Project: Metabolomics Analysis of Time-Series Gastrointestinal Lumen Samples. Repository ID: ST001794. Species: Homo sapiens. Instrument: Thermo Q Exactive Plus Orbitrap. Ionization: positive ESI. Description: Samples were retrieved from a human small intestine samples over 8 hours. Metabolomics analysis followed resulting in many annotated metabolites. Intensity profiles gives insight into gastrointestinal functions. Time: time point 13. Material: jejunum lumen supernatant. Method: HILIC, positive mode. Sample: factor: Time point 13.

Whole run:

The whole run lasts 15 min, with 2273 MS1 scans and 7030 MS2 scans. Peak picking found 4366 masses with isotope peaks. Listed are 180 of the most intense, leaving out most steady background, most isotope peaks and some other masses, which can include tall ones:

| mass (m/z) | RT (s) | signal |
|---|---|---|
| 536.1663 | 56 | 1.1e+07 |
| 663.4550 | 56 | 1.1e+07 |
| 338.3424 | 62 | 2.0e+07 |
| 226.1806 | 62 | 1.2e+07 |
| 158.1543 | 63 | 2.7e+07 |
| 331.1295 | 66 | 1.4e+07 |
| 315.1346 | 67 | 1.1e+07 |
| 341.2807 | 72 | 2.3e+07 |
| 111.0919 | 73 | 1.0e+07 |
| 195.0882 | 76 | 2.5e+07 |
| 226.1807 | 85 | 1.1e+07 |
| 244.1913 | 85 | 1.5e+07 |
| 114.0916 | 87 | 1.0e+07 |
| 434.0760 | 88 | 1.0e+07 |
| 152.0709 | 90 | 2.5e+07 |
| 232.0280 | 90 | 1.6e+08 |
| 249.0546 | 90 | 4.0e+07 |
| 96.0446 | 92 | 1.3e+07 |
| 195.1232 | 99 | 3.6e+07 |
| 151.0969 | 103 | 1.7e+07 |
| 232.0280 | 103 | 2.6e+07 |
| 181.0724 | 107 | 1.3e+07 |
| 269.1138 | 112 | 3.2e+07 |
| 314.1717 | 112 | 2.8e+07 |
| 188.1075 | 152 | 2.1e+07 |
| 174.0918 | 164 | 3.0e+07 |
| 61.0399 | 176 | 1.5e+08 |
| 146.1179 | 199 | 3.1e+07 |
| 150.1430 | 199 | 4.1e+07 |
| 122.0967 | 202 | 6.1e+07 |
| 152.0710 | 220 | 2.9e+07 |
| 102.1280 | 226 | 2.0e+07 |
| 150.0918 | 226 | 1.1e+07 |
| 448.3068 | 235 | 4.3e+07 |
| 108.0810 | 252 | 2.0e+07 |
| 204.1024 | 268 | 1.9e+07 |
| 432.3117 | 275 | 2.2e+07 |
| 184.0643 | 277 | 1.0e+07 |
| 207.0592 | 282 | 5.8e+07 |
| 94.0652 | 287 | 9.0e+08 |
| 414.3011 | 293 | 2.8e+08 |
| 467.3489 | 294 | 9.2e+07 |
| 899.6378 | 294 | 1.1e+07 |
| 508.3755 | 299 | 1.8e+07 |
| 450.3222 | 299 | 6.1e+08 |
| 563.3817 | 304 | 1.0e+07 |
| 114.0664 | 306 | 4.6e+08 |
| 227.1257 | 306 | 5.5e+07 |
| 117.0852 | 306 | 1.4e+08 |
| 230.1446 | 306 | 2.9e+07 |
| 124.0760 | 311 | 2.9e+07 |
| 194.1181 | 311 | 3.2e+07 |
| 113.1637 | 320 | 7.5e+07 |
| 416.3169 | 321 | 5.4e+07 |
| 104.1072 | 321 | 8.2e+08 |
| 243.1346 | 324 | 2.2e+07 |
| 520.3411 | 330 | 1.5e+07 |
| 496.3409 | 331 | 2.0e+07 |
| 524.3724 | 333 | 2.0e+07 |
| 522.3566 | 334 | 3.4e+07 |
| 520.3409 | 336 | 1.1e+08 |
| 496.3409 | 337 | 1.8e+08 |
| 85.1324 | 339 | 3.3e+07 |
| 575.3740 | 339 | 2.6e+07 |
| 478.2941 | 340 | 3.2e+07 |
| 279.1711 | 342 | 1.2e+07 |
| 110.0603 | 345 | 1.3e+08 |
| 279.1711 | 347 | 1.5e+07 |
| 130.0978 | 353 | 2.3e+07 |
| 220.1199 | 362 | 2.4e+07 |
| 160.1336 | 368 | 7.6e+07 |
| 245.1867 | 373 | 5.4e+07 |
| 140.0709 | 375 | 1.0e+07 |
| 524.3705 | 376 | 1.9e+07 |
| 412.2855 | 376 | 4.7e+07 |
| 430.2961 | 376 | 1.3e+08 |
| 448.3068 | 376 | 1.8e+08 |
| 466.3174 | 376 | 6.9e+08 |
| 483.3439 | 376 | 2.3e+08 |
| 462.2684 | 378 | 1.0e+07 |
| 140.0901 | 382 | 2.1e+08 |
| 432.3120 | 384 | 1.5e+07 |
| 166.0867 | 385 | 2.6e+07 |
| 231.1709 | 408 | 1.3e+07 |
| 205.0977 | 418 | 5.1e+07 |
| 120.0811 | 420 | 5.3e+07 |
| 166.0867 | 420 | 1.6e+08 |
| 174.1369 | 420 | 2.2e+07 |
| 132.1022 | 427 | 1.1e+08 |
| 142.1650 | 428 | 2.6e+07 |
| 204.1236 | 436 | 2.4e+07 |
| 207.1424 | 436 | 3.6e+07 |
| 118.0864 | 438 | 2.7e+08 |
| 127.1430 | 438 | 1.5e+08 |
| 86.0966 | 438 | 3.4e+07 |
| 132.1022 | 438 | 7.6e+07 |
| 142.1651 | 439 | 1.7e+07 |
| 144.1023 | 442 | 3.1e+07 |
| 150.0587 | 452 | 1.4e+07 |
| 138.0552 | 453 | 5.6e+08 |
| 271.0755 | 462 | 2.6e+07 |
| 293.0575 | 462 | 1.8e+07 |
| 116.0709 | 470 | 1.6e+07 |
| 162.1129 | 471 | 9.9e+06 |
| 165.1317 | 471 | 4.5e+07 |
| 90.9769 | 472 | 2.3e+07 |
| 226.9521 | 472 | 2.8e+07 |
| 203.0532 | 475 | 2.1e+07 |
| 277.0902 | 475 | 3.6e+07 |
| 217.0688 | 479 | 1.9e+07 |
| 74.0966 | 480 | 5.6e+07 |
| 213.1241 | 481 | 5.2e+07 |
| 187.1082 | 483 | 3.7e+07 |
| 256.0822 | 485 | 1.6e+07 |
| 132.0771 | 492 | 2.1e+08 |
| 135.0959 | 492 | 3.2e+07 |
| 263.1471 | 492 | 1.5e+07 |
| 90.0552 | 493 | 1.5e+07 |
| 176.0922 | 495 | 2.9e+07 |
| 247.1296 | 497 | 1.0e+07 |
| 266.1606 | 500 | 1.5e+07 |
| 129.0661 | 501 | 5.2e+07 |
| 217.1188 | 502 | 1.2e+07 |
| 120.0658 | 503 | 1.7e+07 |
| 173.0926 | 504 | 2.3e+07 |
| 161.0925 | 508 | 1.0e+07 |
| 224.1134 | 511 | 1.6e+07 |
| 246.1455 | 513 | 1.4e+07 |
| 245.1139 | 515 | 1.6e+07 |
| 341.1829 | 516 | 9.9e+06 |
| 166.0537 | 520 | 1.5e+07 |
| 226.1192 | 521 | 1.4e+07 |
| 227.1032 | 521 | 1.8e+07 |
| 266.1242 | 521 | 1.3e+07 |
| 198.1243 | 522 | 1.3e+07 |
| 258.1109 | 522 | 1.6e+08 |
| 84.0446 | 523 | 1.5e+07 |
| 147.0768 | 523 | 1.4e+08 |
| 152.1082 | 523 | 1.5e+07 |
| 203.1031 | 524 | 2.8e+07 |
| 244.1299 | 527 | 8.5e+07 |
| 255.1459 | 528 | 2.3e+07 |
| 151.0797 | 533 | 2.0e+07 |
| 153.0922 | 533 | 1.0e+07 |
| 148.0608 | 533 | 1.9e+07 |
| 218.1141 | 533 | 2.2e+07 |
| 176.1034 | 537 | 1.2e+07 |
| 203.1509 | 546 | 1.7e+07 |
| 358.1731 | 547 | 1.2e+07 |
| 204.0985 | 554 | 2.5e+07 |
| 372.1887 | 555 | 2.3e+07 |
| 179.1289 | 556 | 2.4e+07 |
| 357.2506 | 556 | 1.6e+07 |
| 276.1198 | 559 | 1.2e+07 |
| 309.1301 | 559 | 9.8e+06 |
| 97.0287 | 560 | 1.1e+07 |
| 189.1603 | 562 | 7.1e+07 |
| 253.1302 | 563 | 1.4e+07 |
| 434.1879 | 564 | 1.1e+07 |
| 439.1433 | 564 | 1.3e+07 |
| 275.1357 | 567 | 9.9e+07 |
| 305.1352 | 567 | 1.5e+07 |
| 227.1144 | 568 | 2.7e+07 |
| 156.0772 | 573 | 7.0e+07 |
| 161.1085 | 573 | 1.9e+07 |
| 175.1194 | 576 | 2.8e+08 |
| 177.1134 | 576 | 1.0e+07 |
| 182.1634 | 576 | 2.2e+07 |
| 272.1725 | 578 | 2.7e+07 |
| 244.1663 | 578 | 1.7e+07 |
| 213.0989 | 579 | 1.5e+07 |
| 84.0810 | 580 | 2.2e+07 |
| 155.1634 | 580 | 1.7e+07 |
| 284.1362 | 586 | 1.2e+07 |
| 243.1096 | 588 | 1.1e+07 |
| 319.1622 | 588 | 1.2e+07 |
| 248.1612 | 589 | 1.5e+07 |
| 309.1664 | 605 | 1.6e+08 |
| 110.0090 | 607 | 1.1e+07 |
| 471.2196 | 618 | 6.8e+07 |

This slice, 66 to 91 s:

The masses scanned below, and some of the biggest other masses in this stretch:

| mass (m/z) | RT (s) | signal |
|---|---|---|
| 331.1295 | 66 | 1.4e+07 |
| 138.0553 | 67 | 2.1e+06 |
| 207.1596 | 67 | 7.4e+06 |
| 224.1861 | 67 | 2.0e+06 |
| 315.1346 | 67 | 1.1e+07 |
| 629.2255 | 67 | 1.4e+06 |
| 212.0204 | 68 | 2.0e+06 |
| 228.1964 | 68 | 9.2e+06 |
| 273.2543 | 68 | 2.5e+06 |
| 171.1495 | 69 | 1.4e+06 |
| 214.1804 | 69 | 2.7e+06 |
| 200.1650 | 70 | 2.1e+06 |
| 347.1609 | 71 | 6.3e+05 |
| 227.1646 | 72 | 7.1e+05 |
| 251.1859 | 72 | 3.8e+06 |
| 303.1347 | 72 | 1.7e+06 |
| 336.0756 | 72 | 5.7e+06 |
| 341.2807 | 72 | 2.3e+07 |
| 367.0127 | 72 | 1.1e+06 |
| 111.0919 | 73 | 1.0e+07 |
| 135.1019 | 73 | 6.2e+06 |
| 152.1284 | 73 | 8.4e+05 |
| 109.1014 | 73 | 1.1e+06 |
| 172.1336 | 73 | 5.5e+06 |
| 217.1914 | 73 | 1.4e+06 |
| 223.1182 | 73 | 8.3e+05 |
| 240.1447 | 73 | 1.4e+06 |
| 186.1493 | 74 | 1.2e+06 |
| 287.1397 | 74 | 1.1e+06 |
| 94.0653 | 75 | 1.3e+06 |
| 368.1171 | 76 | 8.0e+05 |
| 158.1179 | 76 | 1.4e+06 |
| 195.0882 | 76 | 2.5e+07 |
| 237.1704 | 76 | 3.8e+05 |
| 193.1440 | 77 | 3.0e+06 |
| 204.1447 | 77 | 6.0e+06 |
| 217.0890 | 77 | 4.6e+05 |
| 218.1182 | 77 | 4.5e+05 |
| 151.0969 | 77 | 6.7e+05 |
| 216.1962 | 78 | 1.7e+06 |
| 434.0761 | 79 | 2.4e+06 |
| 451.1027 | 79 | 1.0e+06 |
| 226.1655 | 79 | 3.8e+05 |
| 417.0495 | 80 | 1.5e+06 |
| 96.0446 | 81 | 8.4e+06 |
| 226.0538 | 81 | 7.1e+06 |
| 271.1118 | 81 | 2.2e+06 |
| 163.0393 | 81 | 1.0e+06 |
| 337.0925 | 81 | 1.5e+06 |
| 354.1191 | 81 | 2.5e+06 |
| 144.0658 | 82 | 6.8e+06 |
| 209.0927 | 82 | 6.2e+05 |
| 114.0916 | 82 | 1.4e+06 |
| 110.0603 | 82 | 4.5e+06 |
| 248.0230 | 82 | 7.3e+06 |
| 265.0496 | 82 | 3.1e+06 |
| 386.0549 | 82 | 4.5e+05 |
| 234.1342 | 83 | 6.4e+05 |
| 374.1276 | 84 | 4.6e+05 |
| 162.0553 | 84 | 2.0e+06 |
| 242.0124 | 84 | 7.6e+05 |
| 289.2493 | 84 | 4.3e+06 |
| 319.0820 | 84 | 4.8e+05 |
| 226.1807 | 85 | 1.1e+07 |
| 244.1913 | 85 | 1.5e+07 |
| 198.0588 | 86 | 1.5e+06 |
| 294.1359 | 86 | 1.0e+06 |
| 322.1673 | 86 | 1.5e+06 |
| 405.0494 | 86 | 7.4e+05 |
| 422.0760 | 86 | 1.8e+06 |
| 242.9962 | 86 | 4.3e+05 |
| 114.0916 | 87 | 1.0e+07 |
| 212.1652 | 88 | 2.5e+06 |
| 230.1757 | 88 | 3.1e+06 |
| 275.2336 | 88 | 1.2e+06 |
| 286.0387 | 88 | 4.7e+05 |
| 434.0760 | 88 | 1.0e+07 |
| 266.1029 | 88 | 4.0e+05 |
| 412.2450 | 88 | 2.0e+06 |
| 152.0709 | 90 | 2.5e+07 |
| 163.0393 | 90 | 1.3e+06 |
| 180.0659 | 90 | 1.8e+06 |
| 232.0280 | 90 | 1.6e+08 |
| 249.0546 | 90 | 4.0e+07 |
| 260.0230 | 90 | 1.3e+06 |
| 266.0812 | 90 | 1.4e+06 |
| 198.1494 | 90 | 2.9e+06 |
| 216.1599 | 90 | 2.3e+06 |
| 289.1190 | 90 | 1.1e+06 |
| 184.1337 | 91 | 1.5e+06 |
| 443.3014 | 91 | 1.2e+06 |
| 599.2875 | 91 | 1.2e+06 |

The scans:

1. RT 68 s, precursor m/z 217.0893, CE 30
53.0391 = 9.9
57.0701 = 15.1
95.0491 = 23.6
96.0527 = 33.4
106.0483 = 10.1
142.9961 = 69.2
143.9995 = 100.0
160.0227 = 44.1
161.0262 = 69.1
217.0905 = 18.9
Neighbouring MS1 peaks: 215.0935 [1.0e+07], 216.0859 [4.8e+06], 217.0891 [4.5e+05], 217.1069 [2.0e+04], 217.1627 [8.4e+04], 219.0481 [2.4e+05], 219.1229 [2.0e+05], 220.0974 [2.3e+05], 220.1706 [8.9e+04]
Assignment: Probably not a sample metabolite as such: magnesium adduct ion, MgC4H16N3O4Na+. Estimated probability 0.55.

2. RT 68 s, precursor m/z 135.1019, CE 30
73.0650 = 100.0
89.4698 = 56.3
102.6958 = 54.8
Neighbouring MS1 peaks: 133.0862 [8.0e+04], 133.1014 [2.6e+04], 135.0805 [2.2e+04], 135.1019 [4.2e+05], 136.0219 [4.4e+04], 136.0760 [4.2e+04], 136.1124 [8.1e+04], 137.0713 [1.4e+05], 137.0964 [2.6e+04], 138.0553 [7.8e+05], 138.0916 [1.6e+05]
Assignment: The ion is C6H15O3+. This scan alone may not settle the call. Much of the strong signal is not assigned to this ion.

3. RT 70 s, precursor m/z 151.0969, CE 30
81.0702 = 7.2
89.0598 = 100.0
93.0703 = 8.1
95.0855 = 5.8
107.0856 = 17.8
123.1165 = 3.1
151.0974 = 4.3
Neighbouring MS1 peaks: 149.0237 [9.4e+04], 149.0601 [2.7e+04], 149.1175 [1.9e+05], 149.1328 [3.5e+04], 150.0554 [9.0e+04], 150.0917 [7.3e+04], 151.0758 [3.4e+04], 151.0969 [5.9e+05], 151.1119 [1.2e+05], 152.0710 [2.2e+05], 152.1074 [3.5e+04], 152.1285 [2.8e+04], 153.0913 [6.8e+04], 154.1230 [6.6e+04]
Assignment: [M+H]+ of C6H14O4, probably Triethylene glycol, OCCOCCOCCO. Estimated probability 0.78.
Chance of each structure for C6H14O4 [M+H]+: Triethylene glycol, OCCOCCOCCO 0.78; none of these 0.22
Assigned peaks: 89.0598: C4H9O2+ (piece *CCOCCO); 151.0974: precursor

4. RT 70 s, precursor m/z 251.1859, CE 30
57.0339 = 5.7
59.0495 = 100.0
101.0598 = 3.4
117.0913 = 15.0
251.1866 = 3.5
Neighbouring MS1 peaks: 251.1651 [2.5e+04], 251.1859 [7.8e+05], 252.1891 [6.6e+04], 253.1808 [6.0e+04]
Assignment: [M+H]+ of C12H26O5; best candidate, uncertain: Tetrapropylene glycol, CC(O)COC(C)COC(C)COC(C)CO. Estimated probability 0.53.
Chance of each structure for C12H26O5 [M+H]+: Tetrapropylene glycol, CC(O)COC(C)COC(C)COC(C)CO 0.53; CC(O)COCC(C)OC(C)COCC(C)O 0.07; 1-[2-[2-(2-hydroxypropoxy)propoxy]propoxy]propan-2-ol, CC(O)COCC(C)OCC(C)OCC(C)O 0.06; 3-[3-[3-(3-hydroxypropoxy)propoxy]propoxy]propan-1-ol, OCCCOCCCOCCCOCCCO 0.04; none of these 0.30
Assigned peaks: 57.0339: C3H5O+; 59.0495: C3H7O+; 117.0913: C6H13O2+; 251.1866: precursor

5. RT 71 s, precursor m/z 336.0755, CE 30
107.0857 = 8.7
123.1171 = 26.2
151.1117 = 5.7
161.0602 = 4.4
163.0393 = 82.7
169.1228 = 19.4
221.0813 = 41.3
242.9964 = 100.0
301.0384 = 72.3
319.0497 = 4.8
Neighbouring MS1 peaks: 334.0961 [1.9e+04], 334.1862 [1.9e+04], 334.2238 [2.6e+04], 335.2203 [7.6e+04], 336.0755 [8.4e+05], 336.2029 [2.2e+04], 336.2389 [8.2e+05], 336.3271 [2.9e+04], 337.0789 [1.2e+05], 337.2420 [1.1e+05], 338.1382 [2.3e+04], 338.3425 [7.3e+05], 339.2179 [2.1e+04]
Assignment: Ion C12H18NO8S+, likely [M+NH4]+ of C12H14O8S; structure open. Estimated probability 0.97.
Assigned peaks: 107.0857: C8H11+; 123.1171: C9H15+; 151.1117: C10H15O+; 161.0602: C10H9O2+; 163.0393: C9H7O3+; 169.1228: C10H17O2+; 242.9964: C9H7O6S+; 301.0384: C12H13O7S+ (loss of H2O + NH3); 319.0497: C12H15O8S+ (loss of NH3)

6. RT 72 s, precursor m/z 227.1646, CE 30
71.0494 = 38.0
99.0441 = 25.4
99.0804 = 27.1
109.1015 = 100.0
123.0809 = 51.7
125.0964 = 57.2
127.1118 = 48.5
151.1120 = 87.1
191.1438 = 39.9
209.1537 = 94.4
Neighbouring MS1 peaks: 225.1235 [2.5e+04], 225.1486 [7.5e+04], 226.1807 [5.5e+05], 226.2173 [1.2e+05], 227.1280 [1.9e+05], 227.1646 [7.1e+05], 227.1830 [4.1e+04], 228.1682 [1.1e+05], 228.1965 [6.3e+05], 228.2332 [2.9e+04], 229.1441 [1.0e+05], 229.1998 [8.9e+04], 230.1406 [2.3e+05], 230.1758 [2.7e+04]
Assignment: Ion C13H23O3+, likely [M+H]+ of C13H22O3; structure open. Estimated probability 0.88.
Chance of each structure for C13H22O3 [M+H]+: 6,6-dimethyl-2,5,10-undecanetrione, CC(=O)CCCC(C)(C)C(=O)CCC(C)=O 0.19; none of these 0.81
Assigned peaks: 71.0494: C4H7O+; 99.0441: C5H7O2+; 99.0804: C6H11O+; 109.1015: C8H13+; 123.0809: C8H11O+; 125.0964: C8H13O+; 127.1118: C8H15O+; 151.1120: C10H15O+ (loss of C3H8O2); 191.1438: C13H19O+ (loss of 2 H2O); 209.1537: C13H21O2+ (loss of H2O)

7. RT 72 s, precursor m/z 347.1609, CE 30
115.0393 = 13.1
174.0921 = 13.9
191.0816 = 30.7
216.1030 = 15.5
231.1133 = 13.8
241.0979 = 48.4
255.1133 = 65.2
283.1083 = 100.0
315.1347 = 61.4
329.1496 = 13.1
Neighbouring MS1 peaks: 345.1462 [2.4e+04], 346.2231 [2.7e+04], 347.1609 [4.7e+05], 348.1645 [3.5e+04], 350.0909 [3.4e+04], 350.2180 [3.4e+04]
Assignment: Ion C18H23N2O5+, likely [M+H]+ of C18H22N2O5; structure open. Estimated probability 0.88.
Assigned peaks: 115.0393: C5H7O3+; 174.0921: C11H12NO+; 191.0816: C10H11N2O2+; 216.1030: C13H14NO2+; 231.1133: C13H15N2O2+; 241.0979: C14H13N2O2+; 255.1133: C15H15N2O2+ (loss of C3H8O3); 283.1083: C16H15N2O3+; 315.1347: C17H19N2O4+ (loss of CH4O); 329.1496: C18H21N2O4+ (loss of H2O)

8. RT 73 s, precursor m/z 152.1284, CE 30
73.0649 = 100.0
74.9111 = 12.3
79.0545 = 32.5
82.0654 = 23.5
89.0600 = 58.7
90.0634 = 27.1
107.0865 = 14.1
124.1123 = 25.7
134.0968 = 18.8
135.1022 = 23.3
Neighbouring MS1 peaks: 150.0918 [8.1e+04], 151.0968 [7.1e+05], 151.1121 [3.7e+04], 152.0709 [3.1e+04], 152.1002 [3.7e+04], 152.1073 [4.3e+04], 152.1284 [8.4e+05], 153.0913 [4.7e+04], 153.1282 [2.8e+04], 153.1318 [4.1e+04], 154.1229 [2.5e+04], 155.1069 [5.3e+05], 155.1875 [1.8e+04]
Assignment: The ion is C6H18NO3+. Estimated probability 1.00.
Assigned peaks: 73.0649: C4H9O+; 89.0600: C4H9O2+; 135.1022: C6H15O3+ (loss of NH3)

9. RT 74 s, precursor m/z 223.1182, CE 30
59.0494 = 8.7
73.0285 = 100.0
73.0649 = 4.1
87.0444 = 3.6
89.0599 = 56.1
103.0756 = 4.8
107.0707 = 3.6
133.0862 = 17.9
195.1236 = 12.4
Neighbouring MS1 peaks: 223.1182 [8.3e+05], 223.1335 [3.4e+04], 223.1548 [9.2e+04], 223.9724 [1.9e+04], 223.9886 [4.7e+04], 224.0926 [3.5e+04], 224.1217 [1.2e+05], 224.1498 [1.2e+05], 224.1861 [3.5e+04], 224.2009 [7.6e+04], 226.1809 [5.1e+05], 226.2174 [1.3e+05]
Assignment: The ion is C9H19O6+. Estimated probability 1.00.
Assigned peaks: 59.0494: C3H7O+; 73.0285: C3H5O2+; 73.0649: C4H9O+; 89.0599: C4H9O2+; 103.0756: C5H11O2+; 133.0862: C6H13O3+ (loss of C3H6O3); 195.1236: C8H19O5+ (loss of CO)

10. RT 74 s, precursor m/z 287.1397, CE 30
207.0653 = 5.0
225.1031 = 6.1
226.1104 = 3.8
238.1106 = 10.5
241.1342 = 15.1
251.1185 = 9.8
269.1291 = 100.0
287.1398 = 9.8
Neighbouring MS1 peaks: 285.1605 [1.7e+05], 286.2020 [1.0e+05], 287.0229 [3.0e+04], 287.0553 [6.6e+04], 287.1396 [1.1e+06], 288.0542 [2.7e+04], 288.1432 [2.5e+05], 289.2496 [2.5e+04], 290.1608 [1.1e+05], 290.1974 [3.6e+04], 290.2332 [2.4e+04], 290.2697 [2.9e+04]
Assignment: Ion C16H19N2O3+, likely [M+H]+ of C16H18N2O3; structure open. Estimated probability 0.88.
Assigned peaks: 225.1031: C14H13N2O+ (loss of C2H6O2); 238.1106: C15H14N2O+•; 241.1342: C15H17N2O+ (loss of CH2O2); 251.1185: C16H15N2O+ (loss of 2 H2O); 269.1291: C16H17N2O2+ (loss of H2O); 287.1398: precursor

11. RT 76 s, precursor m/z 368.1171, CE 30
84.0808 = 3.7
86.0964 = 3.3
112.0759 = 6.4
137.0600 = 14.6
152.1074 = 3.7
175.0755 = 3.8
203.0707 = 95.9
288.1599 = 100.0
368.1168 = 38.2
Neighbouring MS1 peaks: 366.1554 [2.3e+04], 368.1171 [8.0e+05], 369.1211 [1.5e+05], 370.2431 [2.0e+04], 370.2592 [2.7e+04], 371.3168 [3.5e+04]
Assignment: Ion C17H22NO6S+, likely [M+H]+ of C17H21NO6S; structure open. Estimated probability 0.99.
Chance of each structure for C17H21NO6S [M+H]+: COc1cc(C=CC=CC(=O)N2CCCCC2)ccc1OS(=O)(=O)O (in silico) 0.21; none of these 0.79
Assigned peaks: 112.0759: C6H10NO+; 137.0600: C8H9O2+; 203.0707: C12H11O3+; 288.1599: C17H22NO3+ (loss of SO3); 368.1168: precursor

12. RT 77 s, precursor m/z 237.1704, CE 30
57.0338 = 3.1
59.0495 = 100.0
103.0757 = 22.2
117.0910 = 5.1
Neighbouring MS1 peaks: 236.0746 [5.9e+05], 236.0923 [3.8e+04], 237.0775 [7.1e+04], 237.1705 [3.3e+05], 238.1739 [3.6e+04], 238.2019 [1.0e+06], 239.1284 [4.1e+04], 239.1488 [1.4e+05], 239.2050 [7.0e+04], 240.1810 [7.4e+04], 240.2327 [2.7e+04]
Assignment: Ion C11H25O5+, likely [M+H]+ of C11H24O5; structure open. Estimated probability 0.99. Likely class: Organooxygen compounds.
Assigned peaks: 59.0495: C3H7O+; 103.0757: C5H11O2+; 117.0910: C6H13O2+

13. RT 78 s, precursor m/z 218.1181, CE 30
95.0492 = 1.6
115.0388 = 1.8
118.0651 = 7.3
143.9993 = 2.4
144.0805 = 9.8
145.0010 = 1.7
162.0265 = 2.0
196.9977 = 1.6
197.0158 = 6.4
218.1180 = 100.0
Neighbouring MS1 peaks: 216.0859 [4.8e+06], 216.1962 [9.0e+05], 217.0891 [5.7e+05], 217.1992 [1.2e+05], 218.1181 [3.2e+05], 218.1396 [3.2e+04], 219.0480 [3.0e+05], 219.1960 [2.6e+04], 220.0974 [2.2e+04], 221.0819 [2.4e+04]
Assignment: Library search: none. No confident formula. Small ions: 118.0651 C8H8N+, 95.0492 C6H7O+.

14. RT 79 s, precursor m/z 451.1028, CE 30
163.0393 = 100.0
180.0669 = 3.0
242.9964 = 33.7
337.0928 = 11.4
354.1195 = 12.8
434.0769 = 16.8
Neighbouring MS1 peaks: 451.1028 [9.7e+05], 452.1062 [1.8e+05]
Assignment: The ion is C16H23N2O11S+. Another ion of the same compound would help confirm this. Estimated probability 0.93.
Assigned peaks: 163.0393: C9H7O3+; 242.9964: C9H7O6S+; 354.1195: C16H20NO8+ (loss of H3NO3S); 434.0769: C16H20NO11S+ (loss of NH3)

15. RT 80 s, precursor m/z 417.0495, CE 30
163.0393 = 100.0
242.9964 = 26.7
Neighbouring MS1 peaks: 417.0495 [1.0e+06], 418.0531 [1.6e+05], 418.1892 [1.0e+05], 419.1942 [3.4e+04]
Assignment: The ion is C16H17O11S+. Estimated probability 0.97.
Assigned peaks: 163.0393: C9H7O3+; 242.9964: C9H7O6S+

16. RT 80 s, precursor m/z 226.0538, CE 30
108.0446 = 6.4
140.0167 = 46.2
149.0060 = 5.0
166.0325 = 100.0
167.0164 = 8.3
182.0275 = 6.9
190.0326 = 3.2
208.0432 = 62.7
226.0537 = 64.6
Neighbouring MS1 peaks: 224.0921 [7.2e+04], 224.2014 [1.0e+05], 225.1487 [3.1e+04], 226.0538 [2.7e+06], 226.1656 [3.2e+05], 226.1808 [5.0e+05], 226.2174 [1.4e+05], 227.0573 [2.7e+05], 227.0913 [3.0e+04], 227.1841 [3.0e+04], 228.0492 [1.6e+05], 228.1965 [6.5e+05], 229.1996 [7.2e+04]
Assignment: The ion is C10H12NO3S+. Estimated probability 0.99.
Assigned peaks: 108.0446: C6H6NO+; 140.0167: C6H6NOS+ (loss of C4H6O2); 149.0060: C8H5OS+ (loss of C2H7NO2); 166.0325: C8H8NOS+ (loss of C2H4O2); 167.0164: C8H7O2S+ (loss of C2H5NO); 182.0275: C8H8NO2S+ (loss of C2H4O); 208.0432: C10H10NO2S+ (loss of H2O); 226.0537: precursor

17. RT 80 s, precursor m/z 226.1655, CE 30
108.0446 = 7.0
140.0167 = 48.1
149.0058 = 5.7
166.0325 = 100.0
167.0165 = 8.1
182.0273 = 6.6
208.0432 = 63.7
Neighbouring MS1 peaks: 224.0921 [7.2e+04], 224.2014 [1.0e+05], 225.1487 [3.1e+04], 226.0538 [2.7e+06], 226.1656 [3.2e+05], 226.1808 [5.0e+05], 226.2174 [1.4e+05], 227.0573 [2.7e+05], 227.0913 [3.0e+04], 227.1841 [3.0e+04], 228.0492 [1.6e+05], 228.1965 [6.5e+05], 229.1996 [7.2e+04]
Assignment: The ion is C9H24NO5+. Another ion of the same compound would help confirm this. Much of the strong signal is not assigned to this ion. The spectrum may be mixed.

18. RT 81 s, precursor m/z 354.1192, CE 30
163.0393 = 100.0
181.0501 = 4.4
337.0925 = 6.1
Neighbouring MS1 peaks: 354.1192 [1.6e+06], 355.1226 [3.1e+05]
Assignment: Ion C16H20NO8+, likely [M+NH4]+ of C16H16O8; structure open. Estimated probability 0.98.
Assigned peaks: 163.0393: C9H7O3+; 181.0501: C9H9O4+; 337.0925: C16H17O8+ (loss of NH3)

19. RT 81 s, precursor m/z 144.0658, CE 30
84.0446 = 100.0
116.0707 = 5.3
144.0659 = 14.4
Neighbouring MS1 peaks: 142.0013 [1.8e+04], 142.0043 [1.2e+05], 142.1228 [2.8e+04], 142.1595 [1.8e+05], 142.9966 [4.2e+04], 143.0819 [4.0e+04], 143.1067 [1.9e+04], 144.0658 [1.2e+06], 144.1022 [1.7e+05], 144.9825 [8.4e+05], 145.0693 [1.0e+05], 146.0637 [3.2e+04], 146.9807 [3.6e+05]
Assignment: The ion is C6H10NO3+. Estimated probability 0.99.
Chance of each structure: Methyl L-pyroglutamate, COC(=O)C1CCC(O)=N1 as [M+H]+ 0.45; methyl glutamate, COC(=O)C(N)CCC(=O)O as [M+H-H2O]+ 0.06; none of these 0.49
Assigned peaks: 84.0446: C4H6NO+ (loss of C2H4O2); 116.0707: C5H10NO2+ (loss of CO); 144.0659: precursor

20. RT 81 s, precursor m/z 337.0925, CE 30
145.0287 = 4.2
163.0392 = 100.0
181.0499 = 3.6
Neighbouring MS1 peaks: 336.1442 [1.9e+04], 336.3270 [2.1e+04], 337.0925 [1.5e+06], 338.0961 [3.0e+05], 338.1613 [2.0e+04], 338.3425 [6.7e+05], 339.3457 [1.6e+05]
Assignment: Comes out with scan 18, and together they fit one molecule, C16H16O8, as [M+NH4]+ there and [M+H]+ here. The ion is then C16H17O8+.
Assigned peaks: 145.0287: C9H5O2+; 163.0392: C9H7O3+

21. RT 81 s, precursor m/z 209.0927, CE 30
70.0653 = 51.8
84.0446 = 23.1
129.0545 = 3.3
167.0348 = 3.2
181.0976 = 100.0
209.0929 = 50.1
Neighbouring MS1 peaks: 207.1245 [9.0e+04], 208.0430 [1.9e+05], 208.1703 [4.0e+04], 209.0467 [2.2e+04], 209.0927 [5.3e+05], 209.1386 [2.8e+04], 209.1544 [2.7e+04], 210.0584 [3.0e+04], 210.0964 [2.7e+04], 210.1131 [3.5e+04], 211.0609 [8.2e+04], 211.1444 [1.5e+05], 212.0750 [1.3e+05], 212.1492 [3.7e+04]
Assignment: The ion is C10H13N2O3+. Estimated probability 1.00. Likely class: Carboxylic acids and derivatives.
Chance of each structure: 1,7-diazatricyclo[7.3.0.03,7]dodecane-2,6,8-trione, O=C1C2CCC(=O)N2C(=O)C2CCCN12 as [M+H]+ 0.21; Cyclo(Pro-Glu), O=C(O)CCC1NC(=O)C2CCCN2C1=O as [M+H-H2O]+ 0.10; PyroGlu-Pro, O=C1CCC(C(=O)N2CCCC2C(=O)O)N1 as [M+H-H2O]+ 0.06; none of these 0.63
Assigned peaks: 70.0653: C4H8N+; 84.0446: C4H6NO+; 181.0976: C9H13N2O2+ (loss of CO); 209.0929: precursor

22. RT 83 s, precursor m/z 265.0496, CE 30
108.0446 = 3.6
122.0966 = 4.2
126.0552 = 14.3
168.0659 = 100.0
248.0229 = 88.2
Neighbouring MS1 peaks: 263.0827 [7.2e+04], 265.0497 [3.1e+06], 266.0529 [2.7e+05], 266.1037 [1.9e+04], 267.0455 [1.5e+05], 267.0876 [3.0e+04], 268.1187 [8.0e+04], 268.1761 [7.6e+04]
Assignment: Ion C8H13N2O6S+, likely [M+NH4]+ of C8H9NO6S; structure open. Estimated probability 1.00. Likely class: Organic sulfuric acids and derivatives.
Chance of each structure for C8H9NO6S [M+NH4]+: (5-acetamido-2-hydroxyphenyl) hydrogen sulfate, CC(=O)Nc1ccc(O)c(OS(=O)(=O)O)c1 0.17; CC(=O)Nc1ccc(OS(=O)(=O)O)c(O)c1 (in silico) 0.11; 4-(acetylamino)-3-hydroxyphenyl hydrogen sulfate, CC(=O)Nc1ccc(OS(=O)(=O)O)cc1O 0.05; none of these 0.67
Assigned peaks: 122.0966: C8H12N+; 126.0552: C6H8NO2+; 168.0659: C8H10NO3+ (loss of H3NO3S); 248.0229: C8H10NO6S+ (loss of NH3)

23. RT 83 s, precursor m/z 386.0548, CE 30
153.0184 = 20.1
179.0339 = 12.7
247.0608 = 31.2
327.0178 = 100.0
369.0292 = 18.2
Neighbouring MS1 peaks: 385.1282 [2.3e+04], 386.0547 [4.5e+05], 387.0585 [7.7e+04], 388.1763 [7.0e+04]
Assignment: Level 4: C15H16NO9S+.
Assigned peaks: 153.0184: C7H5O4+; 179.0339: C9H7O4+; 247.0608: C13H11O5+; 327.0178: C13H11O8S+ (loss of C2H5NO); 369.0292: C15H13O9S+ (loss of NH3)

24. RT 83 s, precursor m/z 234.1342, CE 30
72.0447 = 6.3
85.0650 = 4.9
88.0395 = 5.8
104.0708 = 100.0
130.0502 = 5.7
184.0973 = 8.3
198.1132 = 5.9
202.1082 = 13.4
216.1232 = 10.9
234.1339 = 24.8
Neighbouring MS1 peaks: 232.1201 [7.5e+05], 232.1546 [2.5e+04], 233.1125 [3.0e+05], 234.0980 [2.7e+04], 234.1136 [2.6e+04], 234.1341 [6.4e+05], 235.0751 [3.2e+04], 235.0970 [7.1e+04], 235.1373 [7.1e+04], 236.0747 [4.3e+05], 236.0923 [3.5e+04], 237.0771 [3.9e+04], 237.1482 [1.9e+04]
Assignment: [M+H]+ of C10H19NO5; best candidate, uncertain: Methyl pantothenate, COC(=O)CCNC(=O)C(O)C(C)(C)CO. Estimated probability 0.64. Likely class: Carboxylic acids and derivatives.
Chance of each structure for C10H19NO5 [M+H]+: Methyl pantothenate, COC(=O)CCNC(=O)C(O)C(C)(C)CO 0.64; none of these 0.36
Assigned peaks: 72.0447: C3H6NO+; 85.0650: C5H9O+; 88.0395: C3H6NO2+; 104.0708: C4H10NO2+; 130.0502: C5H8NO3+; 184.0973: C9H14NO3+; 198.1132: C10H16NO3+ (loss of 2 H2O); 202.1082: C9H16NO4+ (loss of CH4O); 216.1232: C10H18NO4+ (loss of H2O); 234.1339: precursor

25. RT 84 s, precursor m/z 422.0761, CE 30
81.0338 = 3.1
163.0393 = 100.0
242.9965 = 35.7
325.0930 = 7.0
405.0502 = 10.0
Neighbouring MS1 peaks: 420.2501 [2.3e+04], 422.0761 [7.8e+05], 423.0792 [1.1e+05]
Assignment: Ion C15H20NO11S+, likely [M+NH4]+ of C15H16O11S; structure open. Estimated probability 0.96.
Assigned peaks: 163.0393: C9H7O3+; 242.9965: C9H7O6S+; 325.0930: C15H17O8+ (loss of H3NO3S); 405.0502: C15H17O11S+ (loss of NH3)

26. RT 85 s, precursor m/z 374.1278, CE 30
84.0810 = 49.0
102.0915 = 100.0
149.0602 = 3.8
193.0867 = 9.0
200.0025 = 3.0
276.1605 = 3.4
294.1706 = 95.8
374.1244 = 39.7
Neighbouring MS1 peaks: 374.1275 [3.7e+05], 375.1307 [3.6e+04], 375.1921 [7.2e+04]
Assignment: Ion C16H24NO7S+, likely [M+H]+ of C16H23NO7S; structure open. Estimated probability 0.94.
Chance of each structure for C16H23NO7S [M+H]+: O=C(CCCCc1ccc(O)c(OS(=O)(=O)O)c1)N1CCC(O)CC1 0.46; O=C(CCCCc1ccc(O)c(OS(=O)(=O)O)c1)N1CCCC(O)C1 (in silico) 0.03; none of these 0.51
Assigned peaks: 84.0810: C5H10N+; 102.0915: C5H12NO+; 193.0867: C11H13O3+; 294.1706: C16H24NO4+ (loss of SO3); 374.1244: precursor

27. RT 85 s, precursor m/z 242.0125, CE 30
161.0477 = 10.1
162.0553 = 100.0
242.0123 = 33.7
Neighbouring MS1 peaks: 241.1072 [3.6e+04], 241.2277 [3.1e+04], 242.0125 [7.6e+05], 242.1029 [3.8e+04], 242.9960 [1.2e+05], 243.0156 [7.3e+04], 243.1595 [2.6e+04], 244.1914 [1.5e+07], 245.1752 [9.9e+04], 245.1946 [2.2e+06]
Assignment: Ion C9H8NO5S+, likely [M+H]+ of C9H7NO5S; structure open. Estimated probability 0.99.
Chance of each structure for C9H7NO5S [M+H]+: (8-hydroxyquinolin-5-yl) hydrogen sulfate, O=S(=O)(O)Oc1ccc(O)c2ncccc12 0.12; none of these 0.88
Assigned peaks: 161.0477: C9H7NO2+•; 162.0553: C9H8NO2+ (loss of SO3); 242.0123: precursor

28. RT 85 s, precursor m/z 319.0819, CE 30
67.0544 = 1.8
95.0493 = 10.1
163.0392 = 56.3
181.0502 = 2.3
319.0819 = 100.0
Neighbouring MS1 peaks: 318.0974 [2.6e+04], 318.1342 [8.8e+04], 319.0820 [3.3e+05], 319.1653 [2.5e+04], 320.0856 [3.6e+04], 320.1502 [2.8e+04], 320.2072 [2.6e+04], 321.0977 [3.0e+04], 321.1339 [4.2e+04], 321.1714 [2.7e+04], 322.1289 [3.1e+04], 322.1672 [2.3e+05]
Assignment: The ion is C16H15O7+. Estimated probability 0.99.
Chance of each structure: O=C(C=Cc1ccc(O)c(O)c1)OC1CC(C(=O)O)=CC2OC21 as [M+H]+ (in silico) 0.07; 3-Caffeoylquinic acid lactone, O=C(C=Cc1ccc(O)c(O)c1)OC1CC2(O)CC(OC2=O)C1O as [M+H-H2O]+ 0.06; Dattelic acid, O=C(C=Cc1ccc(O)c(O)c1)OC1CC(C(=O)O)=CC(O)C1O as [M+H-H2O]+ 0.06; O=C(C=Cc1ccc(O)c(O)c1)OC1CC2(O)CC(O)C1C(=O)O2 as [M+H-H2O]+ 0.04; none of these 0.77
Assigned peaks: 95.0493: C6H7O+; 163.0392: C9H7O3+; 181.0502: C9H9O4+; 319.0819: precursor

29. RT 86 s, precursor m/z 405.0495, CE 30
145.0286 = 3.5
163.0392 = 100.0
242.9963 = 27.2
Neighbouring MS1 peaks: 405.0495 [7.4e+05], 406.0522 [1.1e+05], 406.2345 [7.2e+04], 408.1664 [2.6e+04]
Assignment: Elutes with scan 25, and together they fit one molecule, C15H16O11S, as [M+NH4]+ there and [M+H]+ here. The ion is then C15H17O11S+.
Assigned peaks: 163.0392: C9H7O3+; 242.9963: C9H7O6S+

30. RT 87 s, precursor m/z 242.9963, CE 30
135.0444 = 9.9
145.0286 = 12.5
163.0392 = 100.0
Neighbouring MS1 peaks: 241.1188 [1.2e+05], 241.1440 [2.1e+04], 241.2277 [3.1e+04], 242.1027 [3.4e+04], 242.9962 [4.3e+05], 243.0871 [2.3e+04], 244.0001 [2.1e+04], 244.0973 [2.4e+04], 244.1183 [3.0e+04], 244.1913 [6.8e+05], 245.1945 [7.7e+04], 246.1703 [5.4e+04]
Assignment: Appears at about the same time as scan 25, which has this ion among its fragments, so it may be a piece formed before the scan. Going by this scan only: Best ion formula, uncertain: C9H7O6S+. Estimated probability 0.79.
Assigned peaks: 135.0444: C8H7O2+; 145.0286: C9H5O2+ (loss of H2O4S); 163.0392: C9H7O3+ (loss of SO3)

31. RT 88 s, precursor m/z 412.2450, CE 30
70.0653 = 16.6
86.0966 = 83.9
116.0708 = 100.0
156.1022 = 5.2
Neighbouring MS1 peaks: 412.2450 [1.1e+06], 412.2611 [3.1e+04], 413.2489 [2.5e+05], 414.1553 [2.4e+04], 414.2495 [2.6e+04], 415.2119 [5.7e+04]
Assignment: Ion C20H34N3O6+, likely [M+H]+ of C20H33N3O6; structure open. Estimated probability 0.98. Likely class: Carboxylic acids and derivatives.
Assigned peaks: 70.0653: C4H8N+; 86.0966: C5H12N+; 116.0708: C5H10NO2+; 156.1022: C8H14NO2+

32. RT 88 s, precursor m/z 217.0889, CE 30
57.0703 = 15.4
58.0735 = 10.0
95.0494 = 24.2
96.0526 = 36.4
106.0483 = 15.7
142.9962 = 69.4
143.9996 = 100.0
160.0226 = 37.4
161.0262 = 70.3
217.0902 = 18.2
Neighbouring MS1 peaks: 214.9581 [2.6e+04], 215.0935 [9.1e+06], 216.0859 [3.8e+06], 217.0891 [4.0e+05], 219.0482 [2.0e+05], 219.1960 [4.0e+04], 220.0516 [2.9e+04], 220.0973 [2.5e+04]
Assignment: Probably not a sample metabolite as such: magnesium adduct ion, MgC4H16N3O4Na+. Estimated probability 0.55.

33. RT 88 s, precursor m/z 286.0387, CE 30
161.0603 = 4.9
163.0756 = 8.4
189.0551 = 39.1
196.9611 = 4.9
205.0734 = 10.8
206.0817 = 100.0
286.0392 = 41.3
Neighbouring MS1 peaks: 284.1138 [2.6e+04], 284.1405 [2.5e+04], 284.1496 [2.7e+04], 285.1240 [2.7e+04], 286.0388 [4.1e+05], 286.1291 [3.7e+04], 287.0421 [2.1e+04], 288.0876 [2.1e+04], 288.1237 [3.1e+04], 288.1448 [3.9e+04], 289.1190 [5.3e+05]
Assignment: Best formula C11H11NO6S as [M+H]+; not identified further.
Assigned peaks: 161.0603: C10H9O2+; 163.0756: C10H11O2+; 189.0551: C11H9O3+ (loss of H3NO3S); 205.0734: C11H11NO3+•; 206.0817: C11H12NO3+ (loss of SO3); 286.0392: precursor

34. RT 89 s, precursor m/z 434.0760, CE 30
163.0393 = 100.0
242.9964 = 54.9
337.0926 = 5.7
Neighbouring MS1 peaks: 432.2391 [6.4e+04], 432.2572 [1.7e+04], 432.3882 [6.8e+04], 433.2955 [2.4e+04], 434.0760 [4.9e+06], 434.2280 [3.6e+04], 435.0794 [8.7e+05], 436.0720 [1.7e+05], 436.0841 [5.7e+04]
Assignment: The ion is C16H20NO11S+. Estimated probability 0.95. Likely class: Cinnamic acids and derivatives.
Assigned peaks: 163.0393: C9H7O3+; 242.9964: C9H7O6S+; 337.0926: C16H17O8+ (loss of H3NO3S)

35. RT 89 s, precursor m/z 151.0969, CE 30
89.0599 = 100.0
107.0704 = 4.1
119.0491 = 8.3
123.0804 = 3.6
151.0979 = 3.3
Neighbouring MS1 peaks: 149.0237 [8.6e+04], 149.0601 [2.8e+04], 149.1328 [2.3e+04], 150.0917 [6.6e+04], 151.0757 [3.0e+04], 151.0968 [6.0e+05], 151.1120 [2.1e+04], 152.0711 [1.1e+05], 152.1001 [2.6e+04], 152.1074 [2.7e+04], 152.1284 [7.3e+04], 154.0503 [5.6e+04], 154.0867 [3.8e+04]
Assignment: [M+H]+ of C6H14O4, probably Triethylene glycol, OCCOCCOCCO. Estimated probability 0.80.
Chance of each structure for C6H14O4 [M+H]+: Triethylene glycol, OCCOCCOCCO 0.80; none of these 0.20
Assigned peaks: 89.0599: C4H9O2+ (piece *CCOCCO); 107.0704: C4H11O3+ (loss of C2H4O); 151.0979: precursor

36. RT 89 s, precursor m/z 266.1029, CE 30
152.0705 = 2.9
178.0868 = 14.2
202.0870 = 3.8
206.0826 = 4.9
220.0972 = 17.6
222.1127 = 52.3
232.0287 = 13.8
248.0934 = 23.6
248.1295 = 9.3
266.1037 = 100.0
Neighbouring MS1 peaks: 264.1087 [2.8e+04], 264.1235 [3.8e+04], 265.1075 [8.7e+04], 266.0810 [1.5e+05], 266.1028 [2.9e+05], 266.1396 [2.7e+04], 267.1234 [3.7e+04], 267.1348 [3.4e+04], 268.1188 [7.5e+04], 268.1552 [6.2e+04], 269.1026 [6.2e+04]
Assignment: Ion C13H16NO5+, likely [M+H]+ of C13H15NO5; structure open. Estimated probability 0.83.
Assigned peaks: 152.0705: C8H10NO2+; 178.0868: C10H12NO2+ (loss of C3H4O3); 202.0870: C12H12NO2+ (loss of CH2O2 + H2O); 206.0826: C11H12NO3+ (loss of C2H4O2); 220.0972: C12H14NO3+ (loss of CH2O2); 222.1127: C12H16NO3+ (loss of CO2); 266.1037: precursor

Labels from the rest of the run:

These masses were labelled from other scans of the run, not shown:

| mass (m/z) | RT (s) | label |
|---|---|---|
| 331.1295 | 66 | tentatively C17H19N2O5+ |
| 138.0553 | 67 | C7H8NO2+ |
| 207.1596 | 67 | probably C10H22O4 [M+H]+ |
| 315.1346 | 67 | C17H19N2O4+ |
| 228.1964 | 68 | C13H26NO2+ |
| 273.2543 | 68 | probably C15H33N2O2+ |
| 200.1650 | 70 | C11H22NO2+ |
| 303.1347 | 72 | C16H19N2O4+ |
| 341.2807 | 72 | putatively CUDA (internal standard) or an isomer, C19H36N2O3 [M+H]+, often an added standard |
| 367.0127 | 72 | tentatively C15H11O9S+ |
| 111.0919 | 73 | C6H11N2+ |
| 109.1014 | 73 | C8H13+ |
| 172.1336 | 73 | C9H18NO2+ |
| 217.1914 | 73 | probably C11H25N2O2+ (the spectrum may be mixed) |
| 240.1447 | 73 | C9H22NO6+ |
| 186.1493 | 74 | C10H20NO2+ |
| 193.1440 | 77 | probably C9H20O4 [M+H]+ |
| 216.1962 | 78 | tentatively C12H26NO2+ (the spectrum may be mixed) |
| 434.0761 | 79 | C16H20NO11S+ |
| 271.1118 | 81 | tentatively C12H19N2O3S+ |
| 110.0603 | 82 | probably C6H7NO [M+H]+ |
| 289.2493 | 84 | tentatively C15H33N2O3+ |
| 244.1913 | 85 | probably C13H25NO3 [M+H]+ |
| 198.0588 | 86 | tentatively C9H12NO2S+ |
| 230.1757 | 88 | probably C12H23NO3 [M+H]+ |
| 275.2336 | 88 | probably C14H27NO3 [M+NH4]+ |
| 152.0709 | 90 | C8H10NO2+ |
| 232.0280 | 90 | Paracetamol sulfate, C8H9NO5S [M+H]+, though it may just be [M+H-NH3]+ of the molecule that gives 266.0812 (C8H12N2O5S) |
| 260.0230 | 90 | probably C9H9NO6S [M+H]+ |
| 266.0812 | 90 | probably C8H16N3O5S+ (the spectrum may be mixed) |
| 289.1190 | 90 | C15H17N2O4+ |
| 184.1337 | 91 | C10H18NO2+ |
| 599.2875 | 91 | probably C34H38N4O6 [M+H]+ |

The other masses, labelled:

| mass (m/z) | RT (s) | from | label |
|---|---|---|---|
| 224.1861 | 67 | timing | probably [M+NH4]+ of the molecule that gives 207.1596 (C10H22O4) |
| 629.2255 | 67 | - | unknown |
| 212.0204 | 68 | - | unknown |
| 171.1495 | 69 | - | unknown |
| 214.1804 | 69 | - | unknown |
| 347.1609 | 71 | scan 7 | probably C18H22N2O5 [M+H]+ |
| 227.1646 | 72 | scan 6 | probably C13H22O3 [M+H]+ |
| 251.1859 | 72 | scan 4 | tentatively Tetrapropylene glycol, C12H26O5 [M+H]+, usually a lab contaminant |
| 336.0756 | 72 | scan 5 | probably C12H14O8S [M+NH4]+ |
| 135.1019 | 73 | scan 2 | probably C6H15O3+ (the spectrum may be mixed) |
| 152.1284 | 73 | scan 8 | C6H18NO3+ |
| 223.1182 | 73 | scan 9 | C9H19O6+ |
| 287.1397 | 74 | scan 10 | probably C16H18N2O3 [M+H]+ |
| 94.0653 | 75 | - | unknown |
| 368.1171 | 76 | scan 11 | probably C17H21NO6S [M+H]+ |
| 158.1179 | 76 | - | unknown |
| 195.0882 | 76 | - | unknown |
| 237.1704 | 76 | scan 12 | probably C11H24O5 [M+H]+ |
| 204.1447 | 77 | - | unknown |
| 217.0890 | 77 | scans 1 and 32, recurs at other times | probably a magnesium adduct ion (perhaps background, or a peak's tail) |
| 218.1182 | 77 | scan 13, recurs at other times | unknown (perhaps background, or a peak's tail) |
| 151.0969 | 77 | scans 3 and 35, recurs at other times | likely Triethylene glycol, C6H14O4 [M+H]+, usually a lab contaminant (perhaps background, or a peak's tail) |
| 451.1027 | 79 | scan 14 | probably C16H23N2O11S+ |
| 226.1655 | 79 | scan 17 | probably C9H24NO5+ (the spectrum may be mixed) |
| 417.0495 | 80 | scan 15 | C16H17O11S+ |
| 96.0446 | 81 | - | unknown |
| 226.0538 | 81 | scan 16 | C10H12NO3S+ |
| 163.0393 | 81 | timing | probably an in-source fragment of the molecule that gives 354.1191 (C16H16O8) |
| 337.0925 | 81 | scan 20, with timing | probably [M+H]+ of the molecule that gives 354.1191 (C16H16O8) |
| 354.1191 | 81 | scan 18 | probably C16H16O8 [M+NH4]+ |
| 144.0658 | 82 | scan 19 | C6H10NO3+ |
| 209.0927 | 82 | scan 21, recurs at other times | C10H13N2O3+ (perhaps background, or a peak's tail) |
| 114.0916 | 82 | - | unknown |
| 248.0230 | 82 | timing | probably [M+H]+ of the molecule that gives 265.0496 (C8H9NO6S) |
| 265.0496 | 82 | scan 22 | probably C8H9NO6S [M+NH4]+ |
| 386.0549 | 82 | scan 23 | C15H16NO9S+ |
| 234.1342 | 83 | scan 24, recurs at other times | tentatively Methyl pantothenate, C10H19NO5 [M+H]+ (perhaps background, or a peak's tail) |
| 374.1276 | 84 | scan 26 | probably C16H23NO7S [M+H]+ |
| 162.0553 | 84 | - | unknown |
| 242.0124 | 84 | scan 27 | probably C9H7NO5S [M+H]+ |
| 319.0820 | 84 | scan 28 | C16H15O7+ |
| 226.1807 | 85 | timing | probably [M+H-H2O]+ of the molecule that gives 244.1913 (C13H25NO3) |
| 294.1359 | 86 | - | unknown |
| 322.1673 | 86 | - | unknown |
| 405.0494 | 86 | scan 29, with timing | probably [M+H]+ of the molecule that gives 422.0760 (C15H16O11S) |
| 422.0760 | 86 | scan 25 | probably C15H16O11S [M+NH4]+ |
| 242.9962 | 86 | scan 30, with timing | C9H7O6S+, probably an in-source fragment of the molecule that gives 422.0760 (C15H16O11S) |
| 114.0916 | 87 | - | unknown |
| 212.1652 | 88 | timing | probably [M+H-H2O]+ of the molecule that gives 230.1757 (C12H23NO3) |
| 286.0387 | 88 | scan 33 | probably C11H11NO6S [M+H]+ |
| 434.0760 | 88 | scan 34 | C16H20NO11S+ |
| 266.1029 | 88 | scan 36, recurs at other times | probably C13H15NO5 [M+H]+ (perhaps background, or a peak's tail) |
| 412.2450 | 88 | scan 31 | probably C20H33N3O6 [M+H]+ |
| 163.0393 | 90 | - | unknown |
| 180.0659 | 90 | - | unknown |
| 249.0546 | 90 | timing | probably [M+NH4]+ of the molecule that gives 232.0280 (Paracetamol sulfate) |
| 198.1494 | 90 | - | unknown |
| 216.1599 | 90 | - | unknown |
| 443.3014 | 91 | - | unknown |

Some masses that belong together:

- At 67 s, 2 masses probably come from one molecule, C10H22O4: 207.1596 [M+H]+ and 224.1861 [M+NH4]+.
- At 81 s, 3 masses probably come from one molecule, C16H16O8: 354.1191 [M+NH4]+, 337.0925 [M+H]+ and 163.0393 fragment.
- At 82 s, 2 masses probably come from one molecule, C8H9NO6S: 265.0496 [M+NH4]+ and 248.0230 [M+H]+.
- At 85 s, 2 masses probably come from one molecule, C13H25NO3: 244.1913 [M+H]+ and 226.1807 [M+H-H2O]+.
- At 86 s, 3 masses probably come from one molecule, C15H16O11S: 422.0760 [M+NH4]+, 405.0494 [M+H]+ and 242.9962 fragment.
- At 88 s, 2 masses probably come from one molecule, C12H23NO3: 230.1757 [M+H]+ and 212.1652 [M+H-H2O]+.
- At 90 s, 2 masses probably come from one molecule, Paracetamol sulfate (C8H9NO5S): 232.0280 [M+H]+ and 249.0546 [M+NH4]+.